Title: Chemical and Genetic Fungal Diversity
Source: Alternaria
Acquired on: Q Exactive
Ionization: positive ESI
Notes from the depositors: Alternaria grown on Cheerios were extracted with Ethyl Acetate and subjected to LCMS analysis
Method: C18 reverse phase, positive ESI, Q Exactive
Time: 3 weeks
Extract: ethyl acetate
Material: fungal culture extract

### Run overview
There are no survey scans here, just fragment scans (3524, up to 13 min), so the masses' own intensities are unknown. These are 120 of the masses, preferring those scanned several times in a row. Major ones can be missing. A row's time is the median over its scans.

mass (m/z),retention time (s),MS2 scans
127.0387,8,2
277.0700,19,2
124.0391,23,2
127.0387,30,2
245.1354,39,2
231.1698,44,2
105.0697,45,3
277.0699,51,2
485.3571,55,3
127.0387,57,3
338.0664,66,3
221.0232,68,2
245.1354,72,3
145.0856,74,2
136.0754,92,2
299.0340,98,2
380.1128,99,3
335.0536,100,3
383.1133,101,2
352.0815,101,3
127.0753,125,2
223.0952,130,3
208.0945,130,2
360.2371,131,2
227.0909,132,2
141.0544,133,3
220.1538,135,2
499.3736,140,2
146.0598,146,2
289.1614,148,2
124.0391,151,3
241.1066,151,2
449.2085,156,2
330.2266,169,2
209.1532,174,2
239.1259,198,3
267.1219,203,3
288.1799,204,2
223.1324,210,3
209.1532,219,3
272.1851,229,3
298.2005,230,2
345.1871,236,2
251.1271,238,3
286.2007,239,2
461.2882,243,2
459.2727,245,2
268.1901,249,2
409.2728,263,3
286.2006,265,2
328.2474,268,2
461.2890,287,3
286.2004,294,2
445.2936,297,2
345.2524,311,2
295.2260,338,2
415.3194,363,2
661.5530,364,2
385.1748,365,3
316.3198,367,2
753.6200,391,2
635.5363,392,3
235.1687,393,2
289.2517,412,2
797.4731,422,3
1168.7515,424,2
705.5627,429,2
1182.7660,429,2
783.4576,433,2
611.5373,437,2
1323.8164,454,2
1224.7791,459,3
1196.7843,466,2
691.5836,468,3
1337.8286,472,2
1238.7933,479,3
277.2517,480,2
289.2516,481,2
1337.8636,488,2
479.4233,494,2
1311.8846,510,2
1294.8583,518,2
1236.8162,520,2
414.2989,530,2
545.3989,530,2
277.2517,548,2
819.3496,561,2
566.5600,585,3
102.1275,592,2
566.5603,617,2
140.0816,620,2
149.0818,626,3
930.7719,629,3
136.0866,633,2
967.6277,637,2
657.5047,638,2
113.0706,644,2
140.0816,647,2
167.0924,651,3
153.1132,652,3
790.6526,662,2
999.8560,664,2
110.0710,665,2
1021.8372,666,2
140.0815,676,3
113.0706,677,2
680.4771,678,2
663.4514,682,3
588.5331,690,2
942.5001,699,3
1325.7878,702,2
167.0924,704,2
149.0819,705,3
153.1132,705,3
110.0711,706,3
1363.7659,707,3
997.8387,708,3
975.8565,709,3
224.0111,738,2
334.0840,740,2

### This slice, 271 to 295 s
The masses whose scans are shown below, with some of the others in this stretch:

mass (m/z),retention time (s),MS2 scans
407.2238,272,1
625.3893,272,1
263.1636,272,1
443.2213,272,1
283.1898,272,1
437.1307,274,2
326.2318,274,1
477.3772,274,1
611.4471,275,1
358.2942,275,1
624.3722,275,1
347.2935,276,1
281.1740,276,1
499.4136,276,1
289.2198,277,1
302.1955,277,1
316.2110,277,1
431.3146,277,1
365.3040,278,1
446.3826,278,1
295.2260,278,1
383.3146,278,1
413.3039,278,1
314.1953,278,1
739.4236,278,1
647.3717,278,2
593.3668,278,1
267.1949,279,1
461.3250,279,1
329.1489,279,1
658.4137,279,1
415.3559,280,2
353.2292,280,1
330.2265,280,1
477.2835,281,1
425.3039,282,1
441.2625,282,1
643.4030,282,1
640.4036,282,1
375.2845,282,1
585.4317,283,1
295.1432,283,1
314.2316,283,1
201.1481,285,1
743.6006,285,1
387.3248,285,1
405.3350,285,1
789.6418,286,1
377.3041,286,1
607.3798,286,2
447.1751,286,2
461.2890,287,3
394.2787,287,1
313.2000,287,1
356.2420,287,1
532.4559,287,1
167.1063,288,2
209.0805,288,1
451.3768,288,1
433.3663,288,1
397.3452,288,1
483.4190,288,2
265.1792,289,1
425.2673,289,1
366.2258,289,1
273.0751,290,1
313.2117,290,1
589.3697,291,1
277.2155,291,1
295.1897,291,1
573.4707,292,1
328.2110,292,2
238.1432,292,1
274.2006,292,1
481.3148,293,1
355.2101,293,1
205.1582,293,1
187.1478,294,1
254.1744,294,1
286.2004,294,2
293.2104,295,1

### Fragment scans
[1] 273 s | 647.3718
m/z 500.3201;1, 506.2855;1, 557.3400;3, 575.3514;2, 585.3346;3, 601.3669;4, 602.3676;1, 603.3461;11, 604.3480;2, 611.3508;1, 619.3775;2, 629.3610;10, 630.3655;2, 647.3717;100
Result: Likely formula C30H52N6O8 ([M+Na]+, ion C30H52N6NaO8+). (p = 0.98). Likely class: Carboxylic acids and derivatives.
Fragment ions: 557.3400: C27H46N6NaO5+ (loss of C3H6O3); 575.3514: C27H48N6NaO6+ (loss of C3H4O2); 585.3346: C28H46N6NaO6+ (loss of C2H6O2); 601.3669: C29H50N6NaO6+ (loss of CH2O2); 603.3461: C28H48N6NaO7+ (loss of C2H4O); 619.3775: C29H52N6NaO7+ (loss of CO); 629.3610: C30H50N6NaO7+ (loss of H2O); 647.3717: C30H52N6NaO8+ (precursor)

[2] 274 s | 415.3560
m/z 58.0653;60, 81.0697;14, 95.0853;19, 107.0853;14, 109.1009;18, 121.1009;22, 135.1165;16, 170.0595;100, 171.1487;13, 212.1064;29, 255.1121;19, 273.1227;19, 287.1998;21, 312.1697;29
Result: The ion is C28H47O2+. This scan alone may not settle the call. Much of the strong signal is not assigned to this ion.

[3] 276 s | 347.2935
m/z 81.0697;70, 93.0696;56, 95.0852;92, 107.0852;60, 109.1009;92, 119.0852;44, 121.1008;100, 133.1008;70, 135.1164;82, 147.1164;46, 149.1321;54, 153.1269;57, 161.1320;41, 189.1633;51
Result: The ion is C23H39O2+. (p = 0.99).
Fragment ions: 81.0697: C6H9+; 93.0696: C7H9+; 95.0852: C7H11+; 107.0852: C8H11+; 109.1009: C8H13+; 119.0852: C9H11+; 133.1008: C10H13+; 135.1164: C10H15+; 147.1164: C11H15+; 149.1321: C11H17+; 153.1269: C10H17O+; 161.1320: C12H17+; 189.1633: C14H21+

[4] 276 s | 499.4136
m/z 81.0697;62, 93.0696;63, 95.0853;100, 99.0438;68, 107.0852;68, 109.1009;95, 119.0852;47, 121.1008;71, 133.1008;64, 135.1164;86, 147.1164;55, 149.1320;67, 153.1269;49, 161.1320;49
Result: Level 3: related to the [M+H-H2O]+ ion of Protopanaxadiol, CC(C)=CCCC(C)(O)C1CCC2(C)C1C(O)CC1C3(C)CCC(O)C(C)(C)C3CCC12C, with +C3H4O (+56.0262 Da). 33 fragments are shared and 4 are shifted. That gives C33H55O3+. The formula is firmer than the structure.
Fragment ions: 81.0697: C6H9+; 93.0696: C7H9+; 95.0853: C7H11+; 107.0852: C8H11+; 109.1009: C8H13+; 119.0852: C9H11+; 133.1008: C10H13+; 135.1164: C10H15+; 147.1164: C11H15+; 149.1320: C11H17+; 153.1269: C10H17O+; 161.1320: C12H17+

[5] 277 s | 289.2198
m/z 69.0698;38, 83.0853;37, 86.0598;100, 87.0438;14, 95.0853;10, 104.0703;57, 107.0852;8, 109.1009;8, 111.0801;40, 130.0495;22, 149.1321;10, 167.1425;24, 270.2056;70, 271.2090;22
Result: Small ions: 87.0438 C4H7O2+, 86.0598 C4H8NO+, 83.0853 C6H11+, 69.0698 C5H9+.

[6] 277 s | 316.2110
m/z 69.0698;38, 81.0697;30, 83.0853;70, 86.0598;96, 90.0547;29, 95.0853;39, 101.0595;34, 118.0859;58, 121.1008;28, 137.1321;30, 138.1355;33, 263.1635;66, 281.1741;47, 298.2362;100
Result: Best ion formula, uncertain: C16H30NO5+. (p = 0.83).
Fragment ions: 69.0698: C5H9+; 81.0697: C6H9+; 83.0853: C6H11+; 86.0598: C4H8NO+; 90.0547: C3H8NO2+; 95.0853: C7H11+; 101.0595: C5H9O2+; 118.0859: C5H12NO2+; 137.1321: C10H17+; 263.1635: C16H23O3+ (loss of 2 H2O + NH3); 281.1741: C16H25O4+ (loss of H2O + NH3)

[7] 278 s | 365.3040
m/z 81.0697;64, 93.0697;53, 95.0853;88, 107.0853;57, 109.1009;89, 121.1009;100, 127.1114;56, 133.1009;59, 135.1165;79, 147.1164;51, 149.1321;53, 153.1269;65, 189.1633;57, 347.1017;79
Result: The ion is C23H41O3+. (p = 0.98).
Fragment ions: 81.0697: C6H9+; 93.0697: C7H9+; 95.0853: C7H11+; 107.0853: C8H11+; 109.1009: C8H13+; 127.1114: C8H15O+; 133.1009: C10H13+; 135.1165: C10H15+; 147.1164: C11H15+; 149.1321: C11H17+; 153.1269: C10H17O+; 189.1633: C14H21+

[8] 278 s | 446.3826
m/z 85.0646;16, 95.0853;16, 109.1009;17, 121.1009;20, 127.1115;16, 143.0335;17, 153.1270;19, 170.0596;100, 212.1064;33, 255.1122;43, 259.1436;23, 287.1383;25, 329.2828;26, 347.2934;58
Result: Small ions: 153.1270 C10H17O+, 143.0335 C6H7O4+, 127.1115 C8H15O+, 109.1009 C8H13+, 95.0853 C7H11+, 85.0646 C5H9O+.

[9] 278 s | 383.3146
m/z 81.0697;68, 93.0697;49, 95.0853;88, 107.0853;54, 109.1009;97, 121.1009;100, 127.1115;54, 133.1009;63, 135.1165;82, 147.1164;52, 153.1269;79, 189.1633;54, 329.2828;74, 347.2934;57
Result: Best ion formula, uncertain: C23H43O4+. (p = 0.61).
Fragment ions: 81.0697: C6H9+; 93.0697: C7H9+; 95.0853: C7H11+; 107.0853: C8H11+; 109.1009: C8H13+; 127.1115: C8H15O+; 133.1009: C10H13+; 135.1165: C10H15+; 147.1164: C11H15+; 153.1269: C10H17O+; 189.1633: C14H21+; 329.2828: C23H37O+ (loss of 3 H2O); 347.2934: C23H39O2+ (loss of 2 H2O)

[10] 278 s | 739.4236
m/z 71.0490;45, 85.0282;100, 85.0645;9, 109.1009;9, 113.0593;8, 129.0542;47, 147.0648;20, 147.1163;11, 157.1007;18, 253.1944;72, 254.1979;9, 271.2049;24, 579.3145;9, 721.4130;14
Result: Tentatively CC1OC(OC2C(OC3CCC4(C)C(=CCC5C4CCC4(C)C5CC5OC6(CCC(CO)CO6)C(C)C54)C3)OC(CO)C(O)C2O)C(O)C(O)C1O or a related isomer (C39H62O13, [M+H]+). (p = 0.52). Likely class: Steroids and steroid derivatives.
Fragment ions: 71.0490: C4H7O+; 85.0282: C4H5O2+; 85.0645: C5H9O+; 109.1009: C8H13+; 113.0593: C6H9O2+; 129.0542: C6H9O3+; 147.0648: C6H11O4+; 147.1163: C11H15+; 157.1007: C12H13+; 253.1944: C19H25+; 271.2049: C19H27O+; 579.3145: C31H47O10+; 721.4130: C39H61O12+ (loss of H2O)

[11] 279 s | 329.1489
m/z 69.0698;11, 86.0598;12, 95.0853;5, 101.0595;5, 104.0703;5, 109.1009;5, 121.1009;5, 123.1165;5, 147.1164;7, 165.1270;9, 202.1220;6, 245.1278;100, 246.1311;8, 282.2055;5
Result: Best ion formula, uncertain: C18H21N2O4+. (p = 0.57).
Candidates for C18H20N2O4 [M+H]+, with the chance of each: 0.21 COc1cc(-c2ccc(NC(C)=O)c(OC)c2)ccc1NC(C)=O; 0.79 other
Fragment ions: 69.0698: C5H9+; 86.0598: C4H8NO+; 95.0853: C7H11+; 101.0595: C5H9O2+; 104.0703: C4H10NO2+; 109.1009: C8H13+; 147.1164: C11H15+; 165.1270: C11H17O+; 202.1220: C13H16NO+; 245.1278: C14H17N2O2+ (loss of C4H4O2)

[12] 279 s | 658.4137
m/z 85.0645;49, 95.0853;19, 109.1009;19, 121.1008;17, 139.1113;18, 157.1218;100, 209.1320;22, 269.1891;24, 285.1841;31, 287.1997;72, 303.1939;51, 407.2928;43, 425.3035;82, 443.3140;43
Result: Likely formula C34H56O11 ([M+NH4]+, ion C34H60NO11+). (p = 0.99). Likely class: Steroids and steroid derivatives.
Fragment ions: 85.0645: C5H9O+; 95.0853: C7H11+; 109.1009: C8H13+; 139.1113: C9H15O+; 157.1218: C9H17O2+; 209.1320: C16H17+; 269.1891: C19H25O+; 285.1841: C19H25O2+; 287.1997: C19H27O2+; 303.1939: C19H27O3+

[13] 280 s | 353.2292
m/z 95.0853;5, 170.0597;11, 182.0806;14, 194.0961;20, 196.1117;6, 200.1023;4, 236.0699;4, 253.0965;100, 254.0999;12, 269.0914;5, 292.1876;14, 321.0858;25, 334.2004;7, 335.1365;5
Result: Best ion formula, uncertain: C18H34NaO5+. This scan alone may not settle the call.

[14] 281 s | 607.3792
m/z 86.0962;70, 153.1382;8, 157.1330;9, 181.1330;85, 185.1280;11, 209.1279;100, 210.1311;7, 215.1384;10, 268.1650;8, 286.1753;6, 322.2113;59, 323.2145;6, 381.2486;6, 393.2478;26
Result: Best ion formula, uncertain: C30H51N6O7+. (p = 0.68).
Candidates for C30H50N6O7 [M+H]+, with the chance of each: 0.10 fusahexin, CC(C)CC1NC(=O)C(C)NC(=O)C(CC(C)C)NC(=O)C(CC(C)C)NC(=O)C2CCC3OC(C)C(NC1=O)C(=O)N32; 0.07 CCC(C)C1NC(=O)C2CC=CN2C(=O)C(C(C)O)NC(=O)C(CC(C)C)NC(=O)C(C)NC(=O)C(CC(C)C)NC1=O (in silico); 0.83 other
Fragment ions: 86.0962: C5H12N+; 153.1382: C9H17N2+; 157.1330: C8H17N2O+; 181.1330: C10H17N2O+; 185.1280: C9H17N2O2+; 209.1279: C11H17N2O2+; 215.1384: C10H19N2O3+; 268.1650: C13H22N3O3+; 286.1753: C13H24N3O4+; 322.2113: C17H28N3O3+; 381.2486: C19H33N4O4+; 393.2478: C20H33N4O4+

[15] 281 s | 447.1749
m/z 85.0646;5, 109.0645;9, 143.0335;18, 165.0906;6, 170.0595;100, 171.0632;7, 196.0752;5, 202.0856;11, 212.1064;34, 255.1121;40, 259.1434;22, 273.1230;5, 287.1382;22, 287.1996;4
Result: Best ion formula, uncertain: C22H27N2O8+. (p = 0.65).
Fragment ions: 85.0646: C5H9O+; 109.0645: C7H9O+; 143.0335: C6H7O4+; 165.0906: C10H13O2+; 170.0595: C11H8NO+; 196.0752: C13H10NO+; 202.0856: C12H12NO2+; 212.1064: C14H14NO+; 255.1121: C15H15N2O2+; 259.1434: C15H19N2O2+; 273.1230: C15H17N2O3+; 287.1382: C16H19N2O3+; 287.1996: C19H27O2+

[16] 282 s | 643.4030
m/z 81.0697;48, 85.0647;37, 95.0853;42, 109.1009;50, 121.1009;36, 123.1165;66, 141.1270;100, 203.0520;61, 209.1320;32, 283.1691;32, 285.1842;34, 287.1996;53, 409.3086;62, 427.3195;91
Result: Small ions: 141.1270 C9H17O+, 109.1009 C8H13+, 95.0853 C7H11+, 85.0647 C5H9O+, 81.0697 C6H9+.

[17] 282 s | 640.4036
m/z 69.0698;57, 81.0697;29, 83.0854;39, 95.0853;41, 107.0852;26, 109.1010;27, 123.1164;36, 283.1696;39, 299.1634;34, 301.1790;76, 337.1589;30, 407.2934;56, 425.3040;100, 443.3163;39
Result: The ion is C34H58NO10+. Another ion of the same compound would help confirm this. (p = 0.94).
Fragment ions: 69.0698: C5H9+; 81.0697: C6H9+; 83.0854: C6H11+; 95.0853: C7H11+; 107.0852: C8H11+; 109.1010: C8H13+; 283.1696: C19H23O2+; 299.1634: C19H23O3+; 301.1790: C19H25O3+; 337.1589: C25H21O+; 443.3163: C31H41NO+•

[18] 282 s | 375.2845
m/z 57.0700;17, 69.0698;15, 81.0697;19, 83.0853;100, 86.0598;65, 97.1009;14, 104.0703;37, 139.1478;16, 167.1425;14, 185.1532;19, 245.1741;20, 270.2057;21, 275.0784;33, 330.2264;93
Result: Best ion formula, uncertain: C19H39N2O5+. (p = 0.63).
Fragment ions: 57.0700: C4H9+; 69.0698: C5H9+; 81.0697: C6H9+; 83.0853: C6H11+; 86.0598: C4H8NO+; 97.1009: C7H13+; 104.0703: C4H10NO2+; 139.1478: C10H19+; 167.1425: C11H19O+; 185.1532: C11H21O2+; 245.1741: C13H25O4+; 270.2057: C15H28NO3+; 330.2264: C17H32NO5+ (loss of C2H7N)

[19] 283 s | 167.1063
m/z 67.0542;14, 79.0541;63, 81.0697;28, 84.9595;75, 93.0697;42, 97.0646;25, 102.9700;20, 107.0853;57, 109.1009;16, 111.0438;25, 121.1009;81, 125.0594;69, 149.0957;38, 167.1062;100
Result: Likely formula C10H14O2 ([M+H]+, ion C10H15O2+). (p = 0.75).
Candidates for C10H14O2 [M+H]+, with the chance of each: 0.20 Perillic acid, C=C(C)C1CC=C(C(=O)O)CC1; 0.06 myrtenic acid, CC1(C)C2CC=C(C(=O)O)C1C2; 0.74 other
Fragment ions: 67.0542: C5H7+; 79.0541: C6H7+ (loss of C4H8O2); 81.0697: C6H9+ (loss of C4H6O2); 93.0697: C7H9+ (loss of C3H6O2); 97.0646: C6H9O+ (loss of C4H6O); 107.0853: C8H11+ (loss of C2H4O2); 109.1009: C8H13+ (loss of C2H2O2); 111.0438: C6H7O2+ (loss of C4H8); 125.0594: C7H9O2+ (loss of C3H6); 149.0957: C10H13O+ (loss of H2O); 167.1062: C10H15O2+ (precursor)

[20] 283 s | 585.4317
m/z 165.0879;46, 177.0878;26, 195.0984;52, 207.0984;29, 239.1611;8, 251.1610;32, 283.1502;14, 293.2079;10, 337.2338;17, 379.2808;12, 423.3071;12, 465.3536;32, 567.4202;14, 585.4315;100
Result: Neutral losses: H2O to 567.4202. Candidate ion formulas, none certain: C31H62NaO8+, score 0.14.

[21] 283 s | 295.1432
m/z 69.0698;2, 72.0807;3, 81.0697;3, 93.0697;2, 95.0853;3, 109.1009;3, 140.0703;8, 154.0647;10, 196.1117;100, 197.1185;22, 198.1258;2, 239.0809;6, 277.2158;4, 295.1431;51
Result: Likely formula C18H18N2O2 ([M+H]+, ion C18H19N2O2+). (p = 0.82).
Fragment ions: 140.0703: C7H10NO2+; 154.0647: C11H8N+; 196.1117: C14H14N+ (loss of C4H5NO2); 197.1185: C14H15N+•; 239.0809: C14H11N2O2+ (loss of C4H8); 295.1431: C18H19N2O2+ (precursor)

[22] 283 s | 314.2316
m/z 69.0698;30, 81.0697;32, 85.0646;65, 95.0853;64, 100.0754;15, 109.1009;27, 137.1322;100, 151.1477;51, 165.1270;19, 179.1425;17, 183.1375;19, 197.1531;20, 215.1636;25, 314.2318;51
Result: The ion is C17H32NO4+. (p = 1.00).
Fragment ions: 69.0698: C5H9+; 81.0697: C6H9+; 85.0646: C5H9O+; 95.0853: C7H11+; 100.0754: C5H10NO+; 109.1009: C8H13+; 137.1322: C10H17+; 151.1477: C11H19+; 165.1270: C11H17O+; 179.1425: C12H19O+; 183.1375: C11H19O2+; 197.1531: C12H21O2+; 215.1636: C12H23O3+ (loss of C5H9NO); 314.2318: C17H32NO4+ (precursor)

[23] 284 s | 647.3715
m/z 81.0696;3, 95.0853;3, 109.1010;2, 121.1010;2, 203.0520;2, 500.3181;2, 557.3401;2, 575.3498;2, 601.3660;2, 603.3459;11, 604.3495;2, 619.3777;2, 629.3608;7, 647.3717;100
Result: Likely formula C30H52N6O8 ([M+Na]+, ion C30H52N6NaO8+). (p = 0.87). Likely class: Carboxylic acids and derivatives. This scan alone may not settle the call.
Fragment ions: 81.0696: C6H9+; 95.0853: C7H11+; 109.1010: C8H13+; 557.3401: C27H46N6NaO5+ (loss of C3H6O3); 575.3498: C27H48N6NaO6+ (loss of C3H4O2); 601.3660: C29H50N6NaO6+ (loss of CH2O2); 603.3459: C28H48N6NaO7+ (loss of C2H4O); 619.3777: C29H52N6NaO7+ (loss of CO); 629.3608: C30H50N6NaO7+ (loss of H2O); 647.3717: C30H52N6NaO8+ (precursor)

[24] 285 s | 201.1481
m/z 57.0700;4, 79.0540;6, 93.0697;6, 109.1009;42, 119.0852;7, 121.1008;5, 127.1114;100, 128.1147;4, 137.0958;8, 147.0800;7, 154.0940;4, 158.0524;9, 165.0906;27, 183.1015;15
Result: Likely formula C11H20O3 ([M+H]+, ion C11H21O3+). (p = 0.91).
Fragment ions: 57.0700: C4H9+; 79.0540: C6H7+; 93.0697: C7H9+; 109.1009: C8H13+ (loss of C3H8O3); 119.0852: C9H11+; 127.1114: C8H15O+ (loss of C3H6O2); 137.0958: C9H13O+

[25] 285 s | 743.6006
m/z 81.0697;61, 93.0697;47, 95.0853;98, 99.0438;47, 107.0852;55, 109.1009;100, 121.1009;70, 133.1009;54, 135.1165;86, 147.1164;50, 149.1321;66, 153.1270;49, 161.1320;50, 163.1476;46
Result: Candidate ion formulas, none certain: C43H83O9+, score 0.86. If right, neutral C43H82O9, [M+H]+. Under C43H83O9+: fragment formulas: 163.1476 C12H19+, 161.1320 C12H17+, 153.1270 C10H17O+, 149.1321 C11H17+, 147.1164 C11H15+, 135.1165 C10H15+, 133.1009 C10H13+, 109.1009 C8H13+, 107.0852 C8H11+, 99.0438 C5H7O2+, 95.0853 C7H11+, 93.0697 C7H9+, 81.0697 C6H9+.

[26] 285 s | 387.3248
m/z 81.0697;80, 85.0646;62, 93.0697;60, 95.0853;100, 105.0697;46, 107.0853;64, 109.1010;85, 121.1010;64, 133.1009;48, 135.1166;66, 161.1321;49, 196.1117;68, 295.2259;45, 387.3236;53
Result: Best ion formula, uncertain: C26H43O2+. (p = 0.83).
Fragment ions: 81.0697: C6H9+; 85.0646: C5H9O+; 93.0697: C7H9+; 95.0853: C7H11+; 105.0697: C8H9+; 107.0853: C8H11+; 109.1010: C8H13+; 133.1009: C10H13+; 135.1166: C10H15+; 161.1321: C12H17+; 387.3236: C26H43O2+ (precursor)

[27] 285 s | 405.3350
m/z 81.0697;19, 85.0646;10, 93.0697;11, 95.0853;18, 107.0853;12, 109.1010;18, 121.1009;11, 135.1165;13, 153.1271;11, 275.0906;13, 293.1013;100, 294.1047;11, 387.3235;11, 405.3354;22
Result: The ion is C26H45O3+. (p = 0.93).
Fragment ions: 81.0697: C6H9+; 85.0646: C5H9O+; 93.0697: C7H9+; 95.0853: C7H11+; 107.0853: C8H11+; 109.1010: C8H13+; 135.1165: C10H15+; 153.1271: C10H17O+; 387.3235: C26H43O2+ (loss of H2O); 405.3354: C26H45O3+ (precursor)

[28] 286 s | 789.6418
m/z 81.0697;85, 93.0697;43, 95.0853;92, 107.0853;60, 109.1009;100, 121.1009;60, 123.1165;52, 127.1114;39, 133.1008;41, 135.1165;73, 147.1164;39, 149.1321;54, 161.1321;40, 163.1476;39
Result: Small ions: 163.1476 C12H19+, 161.1321 C12H17+, 149.1321 C11H17+, 147.1164 C11H15+, 135.1165 C10H15+, 133.1008 C10H13+, 127.1114 C8H15O+, 109.1009 C8H13+, 107.0853 C8H11+, 95.0853 C7H11+, 93.0697 C7H9+, 81.0697 C6H9+.

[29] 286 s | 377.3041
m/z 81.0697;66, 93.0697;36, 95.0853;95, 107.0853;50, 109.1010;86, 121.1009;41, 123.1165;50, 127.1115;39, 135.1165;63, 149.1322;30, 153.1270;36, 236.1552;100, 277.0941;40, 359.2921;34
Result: The ion is C24H41O3+. (p = 1.00).
Fragment ions: 81.0697: C6H9+; 93.0697: C7H9+; 95.0853: C7H11+; 107.0853: C8H11+; 109.1010: C8H13+; 127.1115: C8H15O+; 135.1165: C10H15+; 149.1322: C11H17+; 153.1270: C10H17O+

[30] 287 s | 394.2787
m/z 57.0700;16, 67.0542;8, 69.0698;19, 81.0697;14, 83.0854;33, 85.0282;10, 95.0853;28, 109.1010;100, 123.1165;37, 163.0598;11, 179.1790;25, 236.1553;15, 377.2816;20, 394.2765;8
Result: Likely formula C19H36O7 ([M+NH4]+, ion C19H40NO7+). (p = 0.77).
Fragment ions: 57.0700: C4H9+; 67.0542: C5H7+; 69.0698: C5H9+; 81.0697: C6H9+; 83.0854: C6H11+; 85.0282: C4H5O2+; 95.0853: C7H11+; 109.1010: C8H13+; 163.0598: C6H11O5+; 179.1790: C13H23+; 394.2765: C19H40NO7+ (precursor)

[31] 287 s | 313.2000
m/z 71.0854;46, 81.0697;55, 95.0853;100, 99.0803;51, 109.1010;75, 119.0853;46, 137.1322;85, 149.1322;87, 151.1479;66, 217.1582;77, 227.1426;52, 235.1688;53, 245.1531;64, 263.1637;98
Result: The ion is C17H29O5+. (p = 0.98).
Fragment ions: 71.0854: C5H11+; 81.0697: C6H9+; 95.0853: C7H11+; 99.0803: C6H11O+; 109.1010: C8H13+; 119.0853: C9H11+; 137.1322: C10H17+; 149.1322: C11H17+; 151.1479: C11H19+; 217.1582: C15H21O+; 227.1426: C16H19O+; 235.1688: C15H23O2+ (loss of C2H6O3); 245.1531: C16H21O2+; 263.1637: C16H23O3+

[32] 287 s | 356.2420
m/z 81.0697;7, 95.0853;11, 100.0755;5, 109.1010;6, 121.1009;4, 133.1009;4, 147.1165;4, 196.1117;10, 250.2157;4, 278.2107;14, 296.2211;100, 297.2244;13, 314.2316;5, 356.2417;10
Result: Likely formula C19H33NO5 ([M+H]+, ion C19H34NO5+). (p = 0.80).
Fragment ions: 81.0697: C6H9+; 95.0853: C7H11+; 100.0755: C5H10NO+; 109.1010: C8H13+; 133.1009: C10H13+; 147.1165: C11H15+; 250.2157: C16H28NO+; 278.2107: C17H28NO2+ (loss of C2H6O3); 296.2211: C17H30NO3+ (loss of C2H4O2); 314.2316: C17H32NO4+ (loss of C2H2O); 356.2417: C19H34NO5+ (precursor)

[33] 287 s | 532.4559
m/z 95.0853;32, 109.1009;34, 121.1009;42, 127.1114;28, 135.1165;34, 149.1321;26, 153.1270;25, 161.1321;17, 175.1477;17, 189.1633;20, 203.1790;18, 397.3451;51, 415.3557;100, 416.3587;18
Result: Candidate ion formulas, none certain: C30H62NO6+, score 0.69. If right, neutral C30H58O6, [M+NH4]+. Under C30H62NO6+: fragments: 415.3557 C28H47O2+, 203.1790 C15H23+, 189.1633 C14H21+, 175.1477 C13H19+, 161.1321 C12H17+, 153.1270 C10H17O+, 149.1321 C11H17+, 135.1165 C10H15+, 127.1114 C8H15O+, 109.1009 C8H13+, 95.0853 C7H11+.

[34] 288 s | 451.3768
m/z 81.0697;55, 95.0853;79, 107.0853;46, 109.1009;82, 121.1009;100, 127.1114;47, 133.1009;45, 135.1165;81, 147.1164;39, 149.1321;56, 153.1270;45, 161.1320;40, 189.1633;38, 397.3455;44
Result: Likely formula C28H50O4 ([M+H]+, ion C28H51O4+). (p = 0.74).
Fragment ions: 81.0697: C6H9+; 95.0853: C7H11+; 107.0853: C8H11+; 109.1009: C8H13+; 127.1114: C8H15O+; 133.1009: C10H13+; 135.1165: C10H15+; 147.1164: C11H15+; 149.1321: C11H17+; 153.1270: C10H17O+; 161.1320: C12H17+; 189.1633: C14H21+; 397.3455: C28H45O+ (loss of 3 H2O)

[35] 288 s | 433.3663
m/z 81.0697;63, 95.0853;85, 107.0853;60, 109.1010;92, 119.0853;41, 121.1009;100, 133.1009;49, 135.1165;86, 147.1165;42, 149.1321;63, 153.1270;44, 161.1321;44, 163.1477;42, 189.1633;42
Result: Elutes with scan 34, and together they fit one molecule, C28H50O4, as [M+H]+ there and [M+H-H2O]+ here. The ion is then C28H49O3+.
Fragment ions: 81.0697: C6H9+; 95.0853: C7H11+; 107.0853: C8H11+; 109.1010: C8H13+; 119.0853: C9H11+; 133.1009: C10H13+; 135.1165: C10H15+; 147.1165: C11H15+; 149.1321: C11H17+; 161.1321: C12H17+; 163.1477: C12H19+; 189.1633: C14H21+

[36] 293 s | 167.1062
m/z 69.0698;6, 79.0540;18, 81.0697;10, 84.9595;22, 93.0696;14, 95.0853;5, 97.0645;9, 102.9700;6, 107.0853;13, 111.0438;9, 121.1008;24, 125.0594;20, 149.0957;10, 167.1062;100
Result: Likely formula C10H14O2 ([M+H]+, ion C10H15O2+). (p = 0.76).
Fragment ions: 69.0698: C5H9+ (loss of C5H6O2); 79.0540: C6H7+ (loss of C4H8O2); 81.0697: C6H9+ (loss of C4H6O2); 93.0696: C7H9+ (loss of C3H6O2); 95.0853: C7H11+ (loss of C3H4O2); 97.0645: C6H9O+ (loss of C4H6O); 107.0853: C8H11+ (loss of C2H4O2); 111.0438: C6H7O2+ (loss of C4H8); 125.0594: C7H9O2+ (loss of C3H6); 149.0957: C10H13O+ (loss of H2O); 167.1062: C10H15O2+ (precursor)

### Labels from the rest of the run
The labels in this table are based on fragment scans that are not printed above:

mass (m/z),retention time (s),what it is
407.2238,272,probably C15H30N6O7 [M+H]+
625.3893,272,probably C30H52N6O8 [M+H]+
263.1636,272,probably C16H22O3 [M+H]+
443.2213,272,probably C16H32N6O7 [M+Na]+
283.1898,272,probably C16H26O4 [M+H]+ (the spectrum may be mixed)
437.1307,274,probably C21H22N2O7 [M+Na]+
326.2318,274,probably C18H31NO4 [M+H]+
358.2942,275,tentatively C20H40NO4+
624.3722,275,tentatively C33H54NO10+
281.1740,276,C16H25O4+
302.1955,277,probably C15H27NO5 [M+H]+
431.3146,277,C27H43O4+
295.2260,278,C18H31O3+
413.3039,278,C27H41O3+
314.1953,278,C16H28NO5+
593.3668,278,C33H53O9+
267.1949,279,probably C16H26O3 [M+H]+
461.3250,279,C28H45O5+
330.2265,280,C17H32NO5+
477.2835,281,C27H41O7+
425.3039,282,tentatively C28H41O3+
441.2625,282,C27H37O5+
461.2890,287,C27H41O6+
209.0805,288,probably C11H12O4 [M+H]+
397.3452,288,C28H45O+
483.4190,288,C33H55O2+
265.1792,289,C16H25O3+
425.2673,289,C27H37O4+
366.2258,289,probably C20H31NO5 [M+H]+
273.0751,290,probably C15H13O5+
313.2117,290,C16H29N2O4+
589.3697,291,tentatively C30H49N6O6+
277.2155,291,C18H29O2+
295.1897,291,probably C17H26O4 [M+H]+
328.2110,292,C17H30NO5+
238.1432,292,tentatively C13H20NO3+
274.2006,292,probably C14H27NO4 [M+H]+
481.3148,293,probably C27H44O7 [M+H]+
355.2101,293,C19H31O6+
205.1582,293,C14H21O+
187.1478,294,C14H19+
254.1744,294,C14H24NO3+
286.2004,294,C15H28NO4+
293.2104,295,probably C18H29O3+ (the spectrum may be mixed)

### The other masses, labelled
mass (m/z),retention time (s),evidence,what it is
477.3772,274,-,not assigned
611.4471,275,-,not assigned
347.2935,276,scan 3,C23H39O2+
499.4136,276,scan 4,C33H55O3+
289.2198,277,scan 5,not assigned
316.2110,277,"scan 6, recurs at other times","tentatively C16H30NO5+ (perhaps background, or a peak's tail)"
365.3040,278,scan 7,C23H41O3+
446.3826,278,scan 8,not assigned
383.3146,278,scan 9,tentatively C23H43O4+
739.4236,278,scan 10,"tentatively CC1OC(OC2C(OC3CCC4(C)C(=CCC5C4CCC4(C)C5CC5OC6(CCC(CO)CO6)C(C)C54)C3)OC(CO)C(O)C2O)C(O)C(O)C1O or an isomer, C39H62O13 [M+H]+"
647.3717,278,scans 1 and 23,probably C30H52N6O8 [M+Na]+
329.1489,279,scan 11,tentatively C18H21N2O4+
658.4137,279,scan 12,probably C34H56O11 [M+NH4]+
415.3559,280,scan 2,probably C28H47O2+ (the spectrum may be mixed)
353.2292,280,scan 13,tentatively C18H34NaO5+
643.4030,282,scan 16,not assigned
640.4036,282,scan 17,probably C34H58NO10+
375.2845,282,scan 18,tentatively C19H39N2O5+
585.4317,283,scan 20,not assigned
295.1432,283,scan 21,probably C18H18N2O2 [M+H]+
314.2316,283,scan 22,C17H32NO4+
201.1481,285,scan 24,probably C11H20O3 [M+H]+
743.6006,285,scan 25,not assigned
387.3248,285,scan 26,tentatively C26H43O2+
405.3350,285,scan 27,C26H45O3+
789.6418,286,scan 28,not assigned
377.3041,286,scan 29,C24H41O3+
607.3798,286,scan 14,tentatively C30H51N6O7+
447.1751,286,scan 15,tentatively C22H27N2O8+
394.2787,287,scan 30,probably C19H36O7 [M+NH4]+
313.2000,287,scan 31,C17H29O5+
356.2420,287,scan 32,probably C19H33NO5 [M+H]+
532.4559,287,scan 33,not assigned
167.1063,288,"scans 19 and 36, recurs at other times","probably C10H14O2 [M+H]+ (perhaps background, or a peak's tail)"
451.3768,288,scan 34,probably C28H50O4 [M+H]+
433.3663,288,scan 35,C28H49O3+
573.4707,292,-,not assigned